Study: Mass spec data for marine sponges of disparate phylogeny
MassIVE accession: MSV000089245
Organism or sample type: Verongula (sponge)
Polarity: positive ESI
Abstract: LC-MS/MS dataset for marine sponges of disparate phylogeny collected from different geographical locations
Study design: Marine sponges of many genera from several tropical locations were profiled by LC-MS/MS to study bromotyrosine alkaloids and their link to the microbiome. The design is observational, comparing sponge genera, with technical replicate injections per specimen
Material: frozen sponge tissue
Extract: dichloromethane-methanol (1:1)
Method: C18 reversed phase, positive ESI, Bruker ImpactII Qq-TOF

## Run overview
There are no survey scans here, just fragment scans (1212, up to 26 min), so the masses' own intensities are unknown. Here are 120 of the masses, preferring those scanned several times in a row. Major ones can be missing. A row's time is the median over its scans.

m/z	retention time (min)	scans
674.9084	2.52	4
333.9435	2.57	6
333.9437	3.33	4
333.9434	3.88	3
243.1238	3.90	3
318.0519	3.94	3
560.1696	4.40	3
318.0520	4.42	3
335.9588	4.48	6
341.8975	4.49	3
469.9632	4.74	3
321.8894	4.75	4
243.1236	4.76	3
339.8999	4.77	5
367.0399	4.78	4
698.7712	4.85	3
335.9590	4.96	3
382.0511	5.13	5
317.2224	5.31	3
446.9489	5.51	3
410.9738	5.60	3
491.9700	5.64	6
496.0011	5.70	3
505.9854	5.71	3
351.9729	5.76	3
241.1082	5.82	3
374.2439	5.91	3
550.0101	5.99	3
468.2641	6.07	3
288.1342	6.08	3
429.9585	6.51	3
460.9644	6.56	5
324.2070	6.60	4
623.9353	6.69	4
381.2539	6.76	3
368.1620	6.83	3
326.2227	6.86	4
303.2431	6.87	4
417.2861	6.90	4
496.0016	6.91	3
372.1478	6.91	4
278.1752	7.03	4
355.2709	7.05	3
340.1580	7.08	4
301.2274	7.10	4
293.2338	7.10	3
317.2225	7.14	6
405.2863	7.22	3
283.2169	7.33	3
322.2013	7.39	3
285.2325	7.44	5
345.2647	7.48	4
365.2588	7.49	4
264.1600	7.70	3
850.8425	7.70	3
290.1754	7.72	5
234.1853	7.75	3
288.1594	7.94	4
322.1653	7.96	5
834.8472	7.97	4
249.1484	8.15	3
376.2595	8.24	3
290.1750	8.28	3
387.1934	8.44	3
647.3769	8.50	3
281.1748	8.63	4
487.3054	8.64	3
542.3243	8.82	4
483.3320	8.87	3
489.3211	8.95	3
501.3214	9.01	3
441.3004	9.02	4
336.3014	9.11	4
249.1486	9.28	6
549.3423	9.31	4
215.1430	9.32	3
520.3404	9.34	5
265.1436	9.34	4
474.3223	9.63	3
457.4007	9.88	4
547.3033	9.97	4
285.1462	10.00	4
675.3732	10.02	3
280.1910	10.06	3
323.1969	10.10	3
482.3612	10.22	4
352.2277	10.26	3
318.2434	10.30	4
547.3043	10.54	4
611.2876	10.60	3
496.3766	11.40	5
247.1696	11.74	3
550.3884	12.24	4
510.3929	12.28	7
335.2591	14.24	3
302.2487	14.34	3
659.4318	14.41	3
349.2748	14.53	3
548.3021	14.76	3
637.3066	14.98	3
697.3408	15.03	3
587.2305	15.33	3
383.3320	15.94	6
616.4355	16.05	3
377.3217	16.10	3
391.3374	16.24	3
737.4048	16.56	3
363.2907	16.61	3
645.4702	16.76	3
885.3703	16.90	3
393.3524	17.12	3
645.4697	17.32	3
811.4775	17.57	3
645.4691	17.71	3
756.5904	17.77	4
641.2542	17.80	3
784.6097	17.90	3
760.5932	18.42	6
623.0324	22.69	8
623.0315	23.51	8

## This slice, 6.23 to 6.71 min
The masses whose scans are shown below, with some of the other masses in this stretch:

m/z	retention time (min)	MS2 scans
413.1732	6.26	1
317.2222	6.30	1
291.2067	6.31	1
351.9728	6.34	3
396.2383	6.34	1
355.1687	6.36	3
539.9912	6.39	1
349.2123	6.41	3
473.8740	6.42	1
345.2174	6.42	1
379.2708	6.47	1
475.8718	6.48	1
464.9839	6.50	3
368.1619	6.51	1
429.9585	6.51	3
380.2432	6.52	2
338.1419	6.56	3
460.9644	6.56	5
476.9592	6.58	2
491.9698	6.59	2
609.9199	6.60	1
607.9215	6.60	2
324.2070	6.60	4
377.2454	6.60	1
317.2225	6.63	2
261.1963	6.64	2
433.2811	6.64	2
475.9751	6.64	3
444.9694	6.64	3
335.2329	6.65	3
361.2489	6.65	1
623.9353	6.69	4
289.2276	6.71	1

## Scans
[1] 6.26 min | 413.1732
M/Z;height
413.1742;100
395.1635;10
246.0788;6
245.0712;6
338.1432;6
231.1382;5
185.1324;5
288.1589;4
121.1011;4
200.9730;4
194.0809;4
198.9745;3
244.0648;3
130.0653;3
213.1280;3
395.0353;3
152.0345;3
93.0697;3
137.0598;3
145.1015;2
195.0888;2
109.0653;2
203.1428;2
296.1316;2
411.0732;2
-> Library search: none. Ranked ion formulas (unconfirmed): C19H29N2O6S+ 0.21. Mass differences fit H2O to 395.1635. By mass alone: 145.1015 C11H13+, 130.0653 C9H8N+, 121.1011 C9H13+, 109.0653 C7H9O+, 93.0697 C7H9+.

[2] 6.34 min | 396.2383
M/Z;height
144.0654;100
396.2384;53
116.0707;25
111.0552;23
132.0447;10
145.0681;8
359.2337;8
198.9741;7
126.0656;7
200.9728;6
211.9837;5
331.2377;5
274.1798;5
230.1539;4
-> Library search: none. Ranked ion formulas (unconfirmed): C21H34NO6+ 0.50. By mass alone: 144.0654 C6H10NO3+, 116.0707 C5H10NO2+, 111.0552 C5H7N2O+.

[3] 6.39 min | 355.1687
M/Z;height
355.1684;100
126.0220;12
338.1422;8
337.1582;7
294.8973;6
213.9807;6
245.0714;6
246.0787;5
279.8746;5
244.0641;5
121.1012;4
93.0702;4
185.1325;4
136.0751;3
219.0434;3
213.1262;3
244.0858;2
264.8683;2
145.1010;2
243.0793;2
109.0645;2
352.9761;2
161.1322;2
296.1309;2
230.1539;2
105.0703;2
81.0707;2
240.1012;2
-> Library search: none. Ranked ion formulas (unconfirmed): C17H27N2O4S+ 0.55. Mass differences fit NH3 to 338.1422, H2O to 337.1582. By mass alone: 161.1322 C12H17+, 145.1010 C11H13+, 121.1012 C9H13+, 105.0703 C8H9+, 93.0702 C7H9+.

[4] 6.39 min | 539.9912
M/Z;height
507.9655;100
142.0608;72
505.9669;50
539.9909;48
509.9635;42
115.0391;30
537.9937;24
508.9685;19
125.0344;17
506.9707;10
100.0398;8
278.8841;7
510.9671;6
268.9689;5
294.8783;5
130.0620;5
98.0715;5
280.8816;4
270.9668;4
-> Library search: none. Formula: undetermined. Mass differences fit CH4O to 507.9655. By mass alone: 142.0608 C5H8N3O2+, 125.0344 C5H5N2O2+, 115.0391 C5H7O3+, 100.0398 C4H6NO2+.

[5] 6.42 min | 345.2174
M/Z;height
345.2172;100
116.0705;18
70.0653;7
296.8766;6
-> Ion formula probably C20H29N2O3+.

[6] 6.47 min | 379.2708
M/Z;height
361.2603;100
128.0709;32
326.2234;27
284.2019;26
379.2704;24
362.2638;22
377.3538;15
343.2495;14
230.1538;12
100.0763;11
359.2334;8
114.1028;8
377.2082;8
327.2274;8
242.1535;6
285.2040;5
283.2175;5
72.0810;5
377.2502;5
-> Ion formula probably C20H35N4O3+.

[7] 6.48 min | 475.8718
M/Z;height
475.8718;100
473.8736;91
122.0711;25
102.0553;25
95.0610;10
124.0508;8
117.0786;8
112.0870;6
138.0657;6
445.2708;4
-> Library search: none. Formula: undetermined. By mass alone: 124.0508 C5H6N3O+, 122.0711 C6H8N3+, 112.0870 C5H10N3+, 102.0553 C4H8NO2+, 95.0610 C5H7N2+.

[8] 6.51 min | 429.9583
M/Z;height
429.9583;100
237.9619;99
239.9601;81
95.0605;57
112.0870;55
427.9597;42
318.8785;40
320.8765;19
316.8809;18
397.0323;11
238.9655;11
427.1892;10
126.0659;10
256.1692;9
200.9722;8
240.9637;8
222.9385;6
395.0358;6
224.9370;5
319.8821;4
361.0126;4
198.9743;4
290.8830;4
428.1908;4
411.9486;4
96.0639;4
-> Reads as inorganic or metal-containing ion.

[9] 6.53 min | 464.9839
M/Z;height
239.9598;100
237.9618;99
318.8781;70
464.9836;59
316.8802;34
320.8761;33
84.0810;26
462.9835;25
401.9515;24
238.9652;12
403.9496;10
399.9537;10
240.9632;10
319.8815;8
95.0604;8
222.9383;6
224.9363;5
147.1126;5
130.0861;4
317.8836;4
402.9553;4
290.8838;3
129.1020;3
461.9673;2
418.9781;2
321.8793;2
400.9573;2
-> Reads as inorganic or metal-containing ion.

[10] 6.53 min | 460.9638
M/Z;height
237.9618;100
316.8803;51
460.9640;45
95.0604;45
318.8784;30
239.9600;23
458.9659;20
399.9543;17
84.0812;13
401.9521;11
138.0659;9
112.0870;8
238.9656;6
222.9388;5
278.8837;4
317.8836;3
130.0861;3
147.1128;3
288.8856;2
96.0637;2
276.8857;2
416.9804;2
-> Reads as inorganic or metal-containing ion.

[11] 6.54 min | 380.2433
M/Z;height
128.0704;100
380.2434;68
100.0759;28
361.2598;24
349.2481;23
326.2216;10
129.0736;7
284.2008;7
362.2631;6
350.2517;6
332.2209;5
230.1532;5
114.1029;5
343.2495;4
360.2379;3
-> Ion formula probably C21H34NO5+.

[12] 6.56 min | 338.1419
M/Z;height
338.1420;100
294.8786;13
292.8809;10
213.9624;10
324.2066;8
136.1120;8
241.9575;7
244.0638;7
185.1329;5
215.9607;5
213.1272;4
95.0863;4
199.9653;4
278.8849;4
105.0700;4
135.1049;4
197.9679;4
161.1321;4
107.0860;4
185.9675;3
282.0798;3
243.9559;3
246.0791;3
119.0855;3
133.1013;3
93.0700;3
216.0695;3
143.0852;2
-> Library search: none. Formula: undetermined. Mass differences fit C4H8 to 282.0798. By mass alone: 161.1321 C12H17+, 136.1120 C9H14N+, 107.0860 C8H11+, 105.0700 C8H9+, 95.0863 C7H11+.

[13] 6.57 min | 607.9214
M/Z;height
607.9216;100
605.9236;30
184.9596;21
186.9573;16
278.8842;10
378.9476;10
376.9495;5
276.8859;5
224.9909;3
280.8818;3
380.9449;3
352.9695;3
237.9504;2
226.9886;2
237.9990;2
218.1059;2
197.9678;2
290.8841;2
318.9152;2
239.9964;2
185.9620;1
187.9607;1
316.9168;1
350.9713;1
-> Reads as inorganic or metal-containing ion.

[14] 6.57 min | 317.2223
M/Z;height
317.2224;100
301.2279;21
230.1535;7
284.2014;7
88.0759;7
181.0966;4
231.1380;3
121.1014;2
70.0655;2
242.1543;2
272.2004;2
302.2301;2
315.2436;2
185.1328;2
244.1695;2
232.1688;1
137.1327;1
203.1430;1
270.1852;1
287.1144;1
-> The ion is C19H29N2O2+.

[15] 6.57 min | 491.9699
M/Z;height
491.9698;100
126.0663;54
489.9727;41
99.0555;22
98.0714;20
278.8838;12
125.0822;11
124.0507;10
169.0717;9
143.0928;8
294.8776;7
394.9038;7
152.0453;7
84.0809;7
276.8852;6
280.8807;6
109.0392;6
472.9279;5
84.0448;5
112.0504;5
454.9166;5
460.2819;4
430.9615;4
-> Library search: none. Formula: undetermined. By mass alone: 126.0663 C5H8N3O+, 125.0822 C5H9N4+, 124.0507 C5H6N3O+, 99.0555 C4H7N2O+, 98.0714 C4H8N3+.

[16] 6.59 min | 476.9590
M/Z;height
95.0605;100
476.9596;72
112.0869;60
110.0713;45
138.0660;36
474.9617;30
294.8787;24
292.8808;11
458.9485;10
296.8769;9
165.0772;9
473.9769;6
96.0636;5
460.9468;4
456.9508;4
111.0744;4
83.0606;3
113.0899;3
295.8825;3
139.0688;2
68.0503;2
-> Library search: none. Formula: undetermined. By mass alone: 138.0660 C6H8N3O+, 112.0869 C5H10N3+, 110.0713 C5H8N3+, 95.0605 C5H7N2+.

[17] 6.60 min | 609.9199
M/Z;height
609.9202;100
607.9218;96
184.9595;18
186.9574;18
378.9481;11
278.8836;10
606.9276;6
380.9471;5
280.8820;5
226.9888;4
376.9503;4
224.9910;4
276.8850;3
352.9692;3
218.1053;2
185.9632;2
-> Reads as inorganic or metal-containing ion.

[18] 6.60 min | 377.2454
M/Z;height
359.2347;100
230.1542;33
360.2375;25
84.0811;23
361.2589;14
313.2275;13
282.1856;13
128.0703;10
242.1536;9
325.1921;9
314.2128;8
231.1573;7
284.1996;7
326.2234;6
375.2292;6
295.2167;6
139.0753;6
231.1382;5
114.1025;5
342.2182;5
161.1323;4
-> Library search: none. Ranked ion formulas (unconfirmed): C21H33N2O4+ 0.75. Top candidate: [M+H]+ of C21H32N2O4. Mass differences fit H2O to 359.2347. By mass alone: 84.0811 C5H10N+.

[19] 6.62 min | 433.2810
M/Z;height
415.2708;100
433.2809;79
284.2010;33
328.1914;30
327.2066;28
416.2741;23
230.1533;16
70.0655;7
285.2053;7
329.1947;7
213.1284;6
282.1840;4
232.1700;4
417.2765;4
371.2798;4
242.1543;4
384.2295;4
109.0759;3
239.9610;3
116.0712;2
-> C23H37N4O4+; most likely C23H36N4O4 as [M+H]+. No structure assigned.
Structure candidates for C23H36N4O4 [M+H]+, most likely first:
- CNCC1C=CN(C(=N)NC)CC12C1CCC(C)C23CC(O)(COC)C(C(=O)O)=C3C1 (0.42)
- CNCCNC(=N)N1C=CCC2(C1)C1CCC(C)C23CC(O)(COC)C(C(=O)O)=C3C1 (0.05)
- other (0.53)

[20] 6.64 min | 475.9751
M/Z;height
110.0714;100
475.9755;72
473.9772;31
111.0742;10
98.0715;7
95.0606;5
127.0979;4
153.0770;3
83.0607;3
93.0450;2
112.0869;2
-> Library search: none. Formula: undetermined. By mass alone: 110.0714 C5H8N3+, 98.0715 C4H8N3+, 95.0606 C5H7N2+.

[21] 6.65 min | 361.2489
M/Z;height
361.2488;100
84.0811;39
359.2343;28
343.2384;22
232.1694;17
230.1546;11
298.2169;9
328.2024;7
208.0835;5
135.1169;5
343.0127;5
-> Ion formula probably C21H33N2O3+.

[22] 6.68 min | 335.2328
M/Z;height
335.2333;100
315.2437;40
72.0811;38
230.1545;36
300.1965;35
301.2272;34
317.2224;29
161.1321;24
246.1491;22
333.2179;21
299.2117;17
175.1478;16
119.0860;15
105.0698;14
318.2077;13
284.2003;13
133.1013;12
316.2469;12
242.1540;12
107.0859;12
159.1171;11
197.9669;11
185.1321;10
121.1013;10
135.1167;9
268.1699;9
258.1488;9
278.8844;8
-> Ion formula probably C19H31N2O3+.

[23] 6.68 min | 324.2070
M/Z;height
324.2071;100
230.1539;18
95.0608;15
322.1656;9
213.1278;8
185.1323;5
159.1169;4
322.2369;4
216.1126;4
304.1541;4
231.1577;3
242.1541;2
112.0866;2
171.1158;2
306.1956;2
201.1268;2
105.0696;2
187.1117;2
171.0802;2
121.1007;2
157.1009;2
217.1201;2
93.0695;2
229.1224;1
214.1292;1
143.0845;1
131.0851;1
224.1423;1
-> The ion is C20H26N3O+.

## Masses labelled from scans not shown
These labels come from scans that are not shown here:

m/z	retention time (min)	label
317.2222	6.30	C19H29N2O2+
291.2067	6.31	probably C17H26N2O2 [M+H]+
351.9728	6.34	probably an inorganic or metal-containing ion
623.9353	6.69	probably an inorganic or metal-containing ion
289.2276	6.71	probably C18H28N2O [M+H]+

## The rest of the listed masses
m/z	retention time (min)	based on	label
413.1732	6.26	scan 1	unknown
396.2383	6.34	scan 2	unknown
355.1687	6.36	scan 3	unknown
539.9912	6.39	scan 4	unknown
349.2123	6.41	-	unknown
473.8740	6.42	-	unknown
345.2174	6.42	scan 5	tentatively C20H29N2O3+
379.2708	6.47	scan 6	tentatively C20H35N4O3+
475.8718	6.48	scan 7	unknown
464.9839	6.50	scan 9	probably an inorganic or metal-containing ion
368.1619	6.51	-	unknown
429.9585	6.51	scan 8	probably an inorganic or metal-containing ion
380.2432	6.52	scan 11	tentatively C21H34NO5+
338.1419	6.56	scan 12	unknown
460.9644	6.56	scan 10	probably an inorganic or metal-containing ion
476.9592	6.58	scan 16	unknown
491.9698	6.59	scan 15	unknown
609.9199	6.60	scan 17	probably an inorganic or metal-containing ion
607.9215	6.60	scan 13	probably an inorganic or metal-containing ion
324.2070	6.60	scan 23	C20H26N3O+
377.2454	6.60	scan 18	unknown
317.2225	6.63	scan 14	C19H29N2O2+
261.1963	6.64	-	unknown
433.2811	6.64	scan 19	probably C23H36N4O4 [M+H]+
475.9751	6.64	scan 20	unknown
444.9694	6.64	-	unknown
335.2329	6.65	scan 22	tentatively C19H31N2O3+
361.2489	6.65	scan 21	tentatively C21H33N2O3+